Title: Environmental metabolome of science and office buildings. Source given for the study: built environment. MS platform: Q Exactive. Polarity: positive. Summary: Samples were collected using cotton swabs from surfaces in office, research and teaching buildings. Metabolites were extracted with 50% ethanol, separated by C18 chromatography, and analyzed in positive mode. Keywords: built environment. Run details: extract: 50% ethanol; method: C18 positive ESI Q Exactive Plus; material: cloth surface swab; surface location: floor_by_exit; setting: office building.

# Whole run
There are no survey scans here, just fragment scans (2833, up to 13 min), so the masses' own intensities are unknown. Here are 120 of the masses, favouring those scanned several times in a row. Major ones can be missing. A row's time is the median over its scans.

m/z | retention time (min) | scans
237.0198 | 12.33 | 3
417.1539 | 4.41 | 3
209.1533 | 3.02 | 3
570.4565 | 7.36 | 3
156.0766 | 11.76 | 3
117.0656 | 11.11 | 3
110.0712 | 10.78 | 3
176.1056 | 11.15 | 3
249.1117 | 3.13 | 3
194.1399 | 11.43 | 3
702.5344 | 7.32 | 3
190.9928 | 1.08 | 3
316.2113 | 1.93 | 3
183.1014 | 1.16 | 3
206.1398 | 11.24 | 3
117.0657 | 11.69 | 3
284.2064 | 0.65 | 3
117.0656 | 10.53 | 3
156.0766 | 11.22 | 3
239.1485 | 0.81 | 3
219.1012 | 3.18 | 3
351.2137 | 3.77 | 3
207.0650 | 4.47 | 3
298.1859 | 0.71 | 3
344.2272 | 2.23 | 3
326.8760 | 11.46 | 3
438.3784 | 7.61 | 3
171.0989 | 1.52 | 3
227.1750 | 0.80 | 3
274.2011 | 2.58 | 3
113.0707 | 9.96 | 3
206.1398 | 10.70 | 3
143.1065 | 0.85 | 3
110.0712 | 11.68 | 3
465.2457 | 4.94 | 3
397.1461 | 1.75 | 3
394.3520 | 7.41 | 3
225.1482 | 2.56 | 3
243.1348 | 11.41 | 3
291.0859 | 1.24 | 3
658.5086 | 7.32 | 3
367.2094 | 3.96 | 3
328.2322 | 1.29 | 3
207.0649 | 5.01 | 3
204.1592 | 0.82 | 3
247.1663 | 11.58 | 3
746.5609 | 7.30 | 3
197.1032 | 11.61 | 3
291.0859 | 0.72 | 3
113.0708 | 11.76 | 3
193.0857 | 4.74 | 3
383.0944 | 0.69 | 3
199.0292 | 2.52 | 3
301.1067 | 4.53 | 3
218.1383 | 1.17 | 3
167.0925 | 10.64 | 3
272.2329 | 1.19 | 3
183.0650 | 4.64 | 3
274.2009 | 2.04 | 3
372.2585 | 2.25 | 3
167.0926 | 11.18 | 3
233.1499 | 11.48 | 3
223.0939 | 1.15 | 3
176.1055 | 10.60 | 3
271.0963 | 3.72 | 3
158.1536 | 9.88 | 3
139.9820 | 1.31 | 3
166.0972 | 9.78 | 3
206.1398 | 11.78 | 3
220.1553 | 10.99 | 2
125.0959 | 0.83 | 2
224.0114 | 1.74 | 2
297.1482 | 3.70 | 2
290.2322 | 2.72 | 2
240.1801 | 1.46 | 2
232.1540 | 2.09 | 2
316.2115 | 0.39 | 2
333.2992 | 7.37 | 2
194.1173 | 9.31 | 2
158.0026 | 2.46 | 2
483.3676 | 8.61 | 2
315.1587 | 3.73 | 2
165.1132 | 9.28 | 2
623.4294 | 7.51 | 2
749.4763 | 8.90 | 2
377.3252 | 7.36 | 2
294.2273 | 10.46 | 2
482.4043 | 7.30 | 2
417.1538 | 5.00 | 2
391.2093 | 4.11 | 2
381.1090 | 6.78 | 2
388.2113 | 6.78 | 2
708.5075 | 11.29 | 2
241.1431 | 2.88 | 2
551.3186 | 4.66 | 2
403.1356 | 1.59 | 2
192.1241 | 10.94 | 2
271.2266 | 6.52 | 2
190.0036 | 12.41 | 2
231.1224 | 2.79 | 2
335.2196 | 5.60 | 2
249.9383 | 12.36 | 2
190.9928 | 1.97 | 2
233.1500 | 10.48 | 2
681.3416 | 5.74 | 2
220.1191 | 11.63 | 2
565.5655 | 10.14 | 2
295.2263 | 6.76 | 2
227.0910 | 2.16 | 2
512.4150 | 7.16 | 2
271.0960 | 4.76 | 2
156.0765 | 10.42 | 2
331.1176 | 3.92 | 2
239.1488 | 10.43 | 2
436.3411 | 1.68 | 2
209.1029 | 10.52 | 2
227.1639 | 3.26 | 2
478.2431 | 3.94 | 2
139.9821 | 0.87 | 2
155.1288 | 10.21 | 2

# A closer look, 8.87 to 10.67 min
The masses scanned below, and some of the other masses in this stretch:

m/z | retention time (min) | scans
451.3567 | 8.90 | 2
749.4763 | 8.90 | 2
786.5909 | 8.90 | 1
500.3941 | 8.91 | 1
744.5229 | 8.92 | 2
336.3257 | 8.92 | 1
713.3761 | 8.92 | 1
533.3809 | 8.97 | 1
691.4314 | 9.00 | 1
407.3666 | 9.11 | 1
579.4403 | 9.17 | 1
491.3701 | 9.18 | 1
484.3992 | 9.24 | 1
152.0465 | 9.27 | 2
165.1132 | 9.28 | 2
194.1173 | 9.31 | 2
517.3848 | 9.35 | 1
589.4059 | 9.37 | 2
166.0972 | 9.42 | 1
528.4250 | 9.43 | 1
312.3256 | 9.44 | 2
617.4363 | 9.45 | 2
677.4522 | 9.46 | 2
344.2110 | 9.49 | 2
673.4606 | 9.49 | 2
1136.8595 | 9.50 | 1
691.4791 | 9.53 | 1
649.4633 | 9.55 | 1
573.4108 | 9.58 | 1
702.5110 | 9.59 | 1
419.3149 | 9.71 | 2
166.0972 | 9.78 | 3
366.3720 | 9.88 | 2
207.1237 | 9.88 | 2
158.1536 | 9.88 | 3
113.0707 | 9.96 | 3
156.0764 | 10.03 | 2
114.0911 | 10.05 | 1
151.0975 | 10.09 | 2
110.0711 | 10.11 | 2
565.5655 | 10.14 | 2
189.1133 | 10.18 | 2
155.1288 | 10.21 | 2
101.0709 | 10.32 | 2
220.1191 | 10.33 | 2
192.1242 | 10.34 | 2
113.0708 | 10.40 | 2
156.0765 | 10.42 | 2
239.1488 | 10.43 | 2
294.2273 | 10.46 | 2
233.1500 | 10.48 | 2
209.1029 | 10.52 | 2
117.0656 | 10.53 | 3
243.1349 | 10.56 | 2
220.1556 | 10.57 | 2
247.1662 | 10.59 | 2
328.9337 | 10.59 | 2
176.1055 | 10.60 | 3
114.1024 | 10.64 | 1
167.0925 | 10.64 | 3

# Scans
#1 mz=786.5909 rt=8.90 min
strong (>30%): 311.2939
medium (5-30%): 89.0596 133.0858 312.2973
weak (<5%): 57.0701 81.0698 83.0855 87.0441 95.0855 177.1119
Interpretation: [M+NH4]+ of C40H80O13; a weak lead is CCCCCCCCCCCCCCCCCC(=O)OCCOCCOCCOCCOCCOCCOCCOCCOCCOCCOCCO or something close to it. Confidence 0.68. Likely class: Fatty Acyls.
Annotated peaks:
m/z 89.0596 C4H9O2+
m/z 133.0858 C6H13O3+
m/z 311.2939 C20H39O2+

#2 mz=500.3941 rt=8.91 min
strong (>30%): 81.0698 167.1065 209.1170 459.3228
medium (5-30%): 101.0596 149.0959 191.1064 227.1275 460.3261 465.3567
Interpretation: Likely formula C28H50O6 ([M+NH4]+, ion C28H54NO6+). Confidence 0.92.
Annotated peaks:
m/z 81.0698 C6H9+
m/z 101.0596 C5H9O2+
m/z 149.0959 C10H13O+
m/z 167.1065 C10H15O2+
m/z 191.1064 C12H15O2+
m/z 209.1170 C12H17O3+
m/z 227.1275 C12H19O4+
m/z 465.3567 C28H49O5+ loss of H2O + NH3

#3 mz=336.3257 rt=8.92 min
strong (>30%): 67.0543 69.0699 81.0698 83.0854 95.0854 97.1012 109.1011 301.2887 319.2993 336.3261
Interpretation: Likely formula C22H41NO ([M+H]+, ion C22H42NO+). Confidence 0.93.
Annotated peaks:
m/z 67.0543 C5H7+
m/z 69.0699 C5H9+
m/z 81.0698 C6H9+
m/z 83.0854 C6H11+
m/z 95.0854 C7H11+
m/z 97.1012 C7H13+
m/z 109.1011 C8H13+
m/z 301.2887 C22H37+ loss of H2O + NH3
m/z 319.2993 C22H39O+ loss of NH3
m/z 336.3261 C22H42NO+ (precursor)

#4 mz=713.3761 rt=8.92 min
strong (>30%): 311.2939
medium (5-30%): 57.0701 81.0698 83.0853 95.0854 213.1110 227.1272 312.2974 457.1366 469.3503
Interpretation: By mass alone: 95.0854 C7H11+, 83.0853 C6H11+, 81.0698 C6H9+, 57.0701 C4H9+. No confident formula. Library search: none.

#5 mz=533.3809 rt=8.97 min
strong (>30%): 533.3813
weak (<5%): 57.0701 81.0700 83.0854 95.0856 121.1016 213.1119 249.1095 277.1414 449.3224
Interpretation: Likely formula C30H54O6 ([M+Na]+, ion C30H54NaO6+). This scan alone may not settle the call. Confidence 0.89.
Annotated peaks:
m/z 57.0701 C4H9+
m/z 81.0700 C6H9+
m/z 83.0854 C6H11+
m/z 95.0856 C7H11+
m/z 121.1016 C9H13+
m/z 213.1119 C11H17O4+
m/z 249.1095 C12H18NaO4+
m/z 277.1414 C14H22NaO4+
m/z 449.3224 C25H46NaO5+ loss of C5H8O
m/z 533.3813 C30H54NaO6+ (precursor)

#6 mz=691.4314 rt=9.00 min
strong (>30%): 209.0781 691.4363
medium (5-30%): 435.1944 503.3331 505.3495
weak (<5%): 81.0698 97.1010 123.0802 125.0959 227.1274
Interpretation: By mass alone: 125.0959 C8H13O+, 123.0802 C8H11O+, 97.1010 C7H13+, 81.0698 C6H9+. No confident formula. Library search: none.

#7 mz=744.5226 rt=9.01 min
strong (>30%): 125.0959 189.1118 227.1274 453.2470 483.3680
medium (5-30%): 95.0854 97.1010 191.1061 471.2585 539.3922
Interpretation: Ion formula probably C40H74NO11+.
Annotated peaks:
m/z 95.0854 C7H11+
m/z 97.1010 C7H13+
m/z 125.0959 C8H13O+
m/z 189.1118 C9H17O4+
m/z 191.1061 C12H15O2+
m/z 227.1274 C12H19O4+
m/z 471.2585 C24H39O9+
m/z 483.3680 C28H51O6+
m/z 539.3922 C31H55O7+

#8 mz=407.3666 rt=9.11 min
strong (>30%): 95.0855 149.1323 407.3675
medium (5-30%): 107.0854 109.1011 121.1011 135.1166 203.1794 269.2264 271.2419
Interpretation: Composition C30H47+; not identified further. Confidence 0.97.
Annotated peaks:
m/z 95.0855 C7H11+
m/z 107.0854 C8H11+
m/z 109.1011 C8H13+
m/z 121.1011 C9H13+
m/z 135.1166 C10H15+
m/z 149.1323 C11H17+
m/z 203.1794 C15H23+
m/z 269.2264 C20H29+
m/z 271.2419 C20H31+
m/z 407.3675 C30H47+ (precursor)

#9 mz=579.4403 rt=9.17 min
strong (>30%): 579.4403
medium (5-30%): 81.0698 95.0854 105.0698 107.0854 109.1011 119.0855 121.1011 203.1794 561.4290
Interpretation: Composition C38H59O4+; not identified further. Confidence 0.98.
Annotated peaks:
m/z 81.0698 C6H9+
m/z 95.0854 C7H11+
m/z 105.0698 C8H9+
m/z 107.0854 C8H11+
m/z 109.1011 C8H13+
m/z 119.0855 C9H11+
m/z 121.1011 C9H13+
m/z 203.1794 C15H23+
m/z 561.4290 C38H57O3+ loss of H2O
m/z 579.4403 C38H59O4+ (precursor)

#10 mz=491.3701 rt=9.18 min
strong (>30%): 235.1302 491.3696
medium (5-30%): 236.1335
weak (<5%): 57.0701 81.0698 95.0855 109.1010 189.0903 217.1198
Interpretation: Likely formula C28H52O5 ([M+Na]+, ion C28H52NaO5+). Confidence 0.99.
Annotated peaks:
m/z 235.1302 C12H20NaO3+
m/z 491.3696 C28H52NaO5+ (precursor)

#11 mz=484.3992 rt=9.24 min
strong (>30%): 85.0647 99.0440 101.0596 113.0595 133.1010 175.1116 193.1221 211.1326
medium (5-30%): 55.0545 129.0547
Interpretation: Composition C28H54NO5+; not identified further. Confidence 0.96.
Annotated peaks:
m/z 55.0545 C4H7+
m/z 85.0647 C5H9O+
m/z 99.0440 C5H7O2+
m/z 101.0596 C5H9O2+
m/z 113.0595 C6H9O2+
m/z 129.0547 C6H9O3+
m/z 133.1010 C10H13+
m/z 175.1116 C12H15O+
m/z 193.1221 C12H17O2+
m/z 211.1326 C12H19O3+

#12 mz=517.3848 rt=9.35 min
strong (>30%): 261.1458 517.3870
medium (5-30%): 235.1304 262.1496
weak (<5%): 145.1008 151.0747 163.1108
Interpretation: Likely formula C30H54O5 ([M+Na]+, ion C30H54NaO5+). Confidence 0.99.
Annotated peaks:
m/z 235.1304 C12H20NaO3+
m/z 261.1458 C14H22NaO3+
m/z 517.3870 C30H54NaO5+ (precursor)

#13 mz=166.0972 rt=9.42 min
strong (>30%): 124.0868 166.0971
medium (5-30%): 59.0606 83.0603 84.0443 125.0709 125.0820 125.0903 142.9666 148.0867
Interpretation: Likely formula C8H11N3O ([M+H]+, ion C8H12N3O+). Confidence 0.89.
Annotated peaks:
m/z 59.0606 C2H7N2+
m/z 83.0603 C4H7N2+ loss of C4H5NO
m/z 84.0443 C4H6NO+ loss of C4H6N2
m/z 124.0868 C6H10N3+ loss of C2H2O
m/z 125.0709 C6H9N2O+ loss of C2H3N
m/z 148.0867 C8H10N3+ loss of H2O
m/z 166.0971 C8H12N3O+ (precursor)
Possible structures for C8H11N3O [M+H]+ (probability):
N-(2,5-dimethylpyrimidin-4-yl)acetamide, CC(=O)Nc1nc(C)ncc1C (in silico): 0.09
CC(=O)Nc1cnc(C)nc1C (in silico): 0.04
CC(=O)Nc1nc(C)cnc1C (in silico): 0.04
something else: 0.83

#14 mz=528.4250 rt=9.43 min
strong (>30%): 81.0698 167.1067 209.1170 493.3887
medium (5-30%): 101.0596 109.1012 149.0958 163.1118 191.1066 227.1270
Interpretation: Likely formula C30H54O6 ([M+NH4]+, ion C30H58NO6+). Confidence 0.95.
Annotated peaks:
m/z 81.0698 C6H9+
m/z 101.0596 C5H9O2+
m/z 109.1012 C8H13+
m/z 149.0958 C10H13O+
m/z 163.1118 C11H15O+
m/z 167.1067 C10H15O2+
m/z 191.1066 C12H15O2+
m/z 209.1170 C12H17O3+
m/z 227.1270 C12H19O4+
m/z 493.3887 C30H53O5+ loss of H2O + NH3

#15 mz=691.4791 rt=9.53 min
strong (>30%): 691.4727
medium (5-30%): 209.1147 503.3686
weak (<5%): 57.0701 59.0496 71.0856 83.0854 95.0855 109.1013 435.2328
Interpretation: Best formula C34H59FN10O4 as [M+H]+; not identified further.
Annotated peaks:
m/z 57.0701 C4H9+
m/z 59.0496 C3H7O+
m/z 71.0856 C5H11+
m/z 83.0854 C6H11+
m/z 95.0855 C7H11+
m/z 109.1013 C8H13+
m/z 435.2328 C18H29N9O4+•
m/z 691.4727 C34H60FN10O4+ (precursor)

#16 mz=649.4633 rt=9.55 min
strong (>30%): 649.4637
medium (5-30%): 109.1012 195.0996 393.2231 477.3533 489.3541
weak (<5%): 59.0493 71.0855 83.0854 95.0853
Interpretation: Likely formula C36H66O8 ([M+Na]+, ion C36H66NaO8+). Confidence 0.92.
Annotated peaks:
m/z 59.0493 C3H7O+
m/z 71.0855 C5H11+
m/z 83.0854 C6H11+
m/z 95.0853 C7H11+
m/z 109.1012 C8H13+
m/z 195.0996 C9H16NaO3+
m/z 393.2231 C20H34NaO6+
m/z 477.3533 C27H50NaO5+
m/z 489.3541 C28H50NaO5+
m/z 649.4637 C36H66NaO8+ (precursor)

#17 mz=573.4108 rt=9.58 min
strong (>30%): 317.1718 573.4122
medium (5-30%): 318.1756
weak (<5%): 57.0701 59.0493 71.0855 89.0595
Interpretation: Likely formula C33H58O6 ([M+Na]+, ion C33H58NaO6+). Confidence 0.97.
Annotated peaks:
m/z 317.1718 C17H26NaO4+
m/z 573.4122 C33H58NaO6+ (precursor)

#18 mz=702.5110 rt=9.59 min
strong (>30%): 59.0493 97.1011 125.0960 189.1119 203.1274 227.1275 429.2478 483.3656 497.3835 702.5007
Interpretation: Likely formula C38H68O10 ([M+NH4]+, ion C38H72NO10+). Confidence 0.98. Likely class: Glycerolipids.
Annotated peaks:
m/z 59.0493 C3H7O+
m/z 97.1011 C7H13+
m/z 125.0960 C8H13O+
m/z 189.1119 C9H17O4+
m/z 203.1274 C10H19O4+
m/z 227.1275 C12H19O4+
m/z 429.2478 C22H37O8+
m/z 497.3835 C29H53O6+

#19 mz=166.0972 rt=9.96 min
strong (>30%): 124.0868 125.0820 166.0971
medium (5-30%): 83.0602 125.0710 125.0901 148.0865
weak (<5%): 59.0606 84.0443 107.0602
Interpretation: Likely formula C8H11N3O ([M+H]+, ion C8H12N3O+). Confidence 0.90.
Annotated peaks:
m/z 83.0602 C4H7N2+ loss of C4H5NO
m/z 84.0443 C4H6NO+ loss of C4H6N2
m/z 124.0868 C6H10N3+ loss of C2H2O
m/z 125.0710 C6H9N2O+ loss of C2H3N
m/z 148.0865 C8H10N3+ loss of H2O
m/z 166.0971 C8H12N3O+ (precursor)
Possible structures for C8H11N3O [M+H]+ (probability):
N-(2,5-dimethylpyrimidin-4-yl)acetamide, CC(=O)Nc1nc(C)ncc1C (in silico): 0.09
CC(=O)Nc1cnc(C)nc1C (in silico): 0.04
CC(=O)Nc1nc(C)cnc1C (in silico): 0.04
something else: 0.83

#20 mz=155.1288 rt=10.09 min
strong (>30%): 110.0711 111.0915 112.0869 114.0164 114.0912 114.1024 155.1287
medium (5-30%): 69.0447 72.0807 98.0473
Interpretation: Composition C7H15N4+; not identified further. Confidence 0.99.
Annotated peaks:
m/z 69.0447 C3H5N2+ loss of C4H10N2
m/z 72.0807 C4H10N+ loss of C3H5N3
m/z 110.0711 C5H8N3+ loss of C2H7N
m/z 111.0915 C6H11N2+ loss of CH4N2
m/z 112.0869 C5H10N3+ loss of C2H5N
m/z 114.1024 C5H12N3+ loss of C2H3N
m/z 155.1287 C7H15N4+ (precursor)

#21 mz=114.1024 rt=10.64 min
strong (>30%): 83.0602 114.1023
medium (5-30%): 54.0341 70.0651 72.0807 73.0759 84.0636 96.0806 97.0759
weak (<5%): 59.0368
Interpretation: Likely formula C5H11N3 ([M+H]+, ion C5H12N3+). Confidence 0.94.
Annotated peaks:
m/z 54.0341 C3H4N+ loss of C2H8N2
m/z 70.0651 C4H8N+ loss of CH4N2
m/z 72.0807 C4H10N+ loss of CH2N2
m/z 73.0759 C3H9N2+ loss of C2H3N
m/z 83.0602 C4H7N2+ loss of CH5N
m/z 97.0759 C5H9N2+ loss of NH3
m/z 114.1023 C5H12N3+ (precursor)

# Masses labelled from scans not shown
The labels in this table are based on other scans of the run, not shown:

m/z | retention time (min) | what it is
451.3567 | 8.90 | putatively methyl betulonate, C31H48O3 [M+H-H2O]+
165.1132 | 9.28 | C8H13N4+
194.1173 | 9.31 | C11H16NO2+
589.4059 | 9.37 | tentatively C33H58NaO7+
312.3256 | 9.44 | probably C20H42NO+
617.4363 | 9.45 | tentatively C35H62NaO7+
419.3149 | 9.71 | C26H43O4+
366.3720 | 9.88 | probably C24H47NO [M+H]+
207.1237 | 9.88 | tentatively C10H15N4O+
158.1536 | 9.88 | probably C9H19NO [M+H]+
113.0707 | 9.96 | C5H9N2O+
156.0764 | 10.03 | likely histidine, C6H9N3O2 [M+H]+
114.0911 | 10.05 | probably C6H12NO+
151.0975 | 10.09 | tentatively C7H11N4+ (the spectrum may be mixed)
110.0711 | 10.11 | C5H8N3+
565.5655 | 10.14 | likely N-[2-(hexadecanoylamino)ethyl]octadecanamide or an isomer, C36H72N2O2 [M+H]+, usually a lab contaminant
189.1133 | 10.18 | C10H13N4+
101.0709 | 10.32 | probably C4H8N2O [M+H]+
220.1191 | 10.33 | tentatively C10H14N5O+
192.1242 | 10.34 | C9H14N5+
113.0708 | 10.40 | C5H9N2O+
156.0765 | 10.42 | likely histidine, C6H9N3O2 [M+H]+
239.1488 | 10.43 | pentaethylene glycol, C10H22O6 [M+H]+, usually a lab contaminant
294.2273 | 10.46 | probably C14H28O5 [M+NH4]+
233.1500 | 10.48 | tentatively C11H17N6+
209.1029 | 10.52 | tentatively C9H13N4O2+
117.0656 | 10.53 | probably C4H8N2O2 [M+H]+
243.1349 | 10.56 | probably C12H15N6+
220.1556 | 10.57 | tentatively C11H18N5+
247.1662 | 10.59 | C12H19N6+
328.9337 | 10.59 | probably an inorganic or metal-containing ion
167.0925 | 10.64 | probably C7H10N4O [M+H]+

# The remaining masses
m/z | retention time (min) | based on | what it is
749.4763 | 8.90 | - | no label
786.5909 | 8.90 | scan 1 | tentatively CCCCCCCCCCCCCCCCCC(=O)OCCOCCOCCOCCOCCOCCOCCOCCOCCOCCOCCO or an isomer, C40H80O13 [M+NH4]+, usually a lab contaminant
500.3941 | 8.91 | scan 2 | probably C28H50O6 [M+NH4]+
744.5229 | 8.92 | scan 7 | tentatively C40H74NO11+
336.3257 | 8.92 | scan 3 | probably C22H41NO [M+H]+
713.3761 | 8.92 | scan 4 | no label
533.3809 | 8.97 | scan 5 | probably C30H54O6 [M+Na]+
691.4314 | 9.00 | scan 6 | no label
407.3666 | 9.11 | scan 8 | C30H47+
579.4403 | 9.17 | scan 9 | C38H59O4+
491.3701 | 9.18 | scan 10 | probably C28H52O5 [M+Na]+
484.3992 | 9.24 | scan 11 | C28H54NO5+
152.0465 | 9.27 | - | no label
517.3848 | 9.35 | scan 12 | probably C30H54O5 [M+Na]+
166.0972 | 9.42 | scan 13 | probably C8H11N3O [M+H]+
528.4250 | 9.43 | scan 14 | probably C30H54O6 [M+NH4]+
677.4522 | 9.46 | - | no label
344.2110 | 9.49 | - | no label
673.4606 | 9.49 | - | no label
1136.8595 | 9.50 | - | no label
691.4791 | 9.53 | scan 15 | probably C34H59FN10O4 [M+H]+
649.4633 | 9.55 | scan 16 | probably C36H66O8 [M+Na]+
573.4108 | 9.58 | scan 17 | probably C33H58O6 [M+Na]+
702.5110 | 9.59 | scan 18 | probably C38H68O10 [M+NH4]+
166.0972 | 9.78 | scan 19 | probably C8H11N3O [M+H]+
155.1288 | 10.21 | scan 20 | C7H15N4+
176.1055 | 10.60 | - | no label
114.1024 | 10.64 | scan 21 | probably C5H11N3 [M+H]+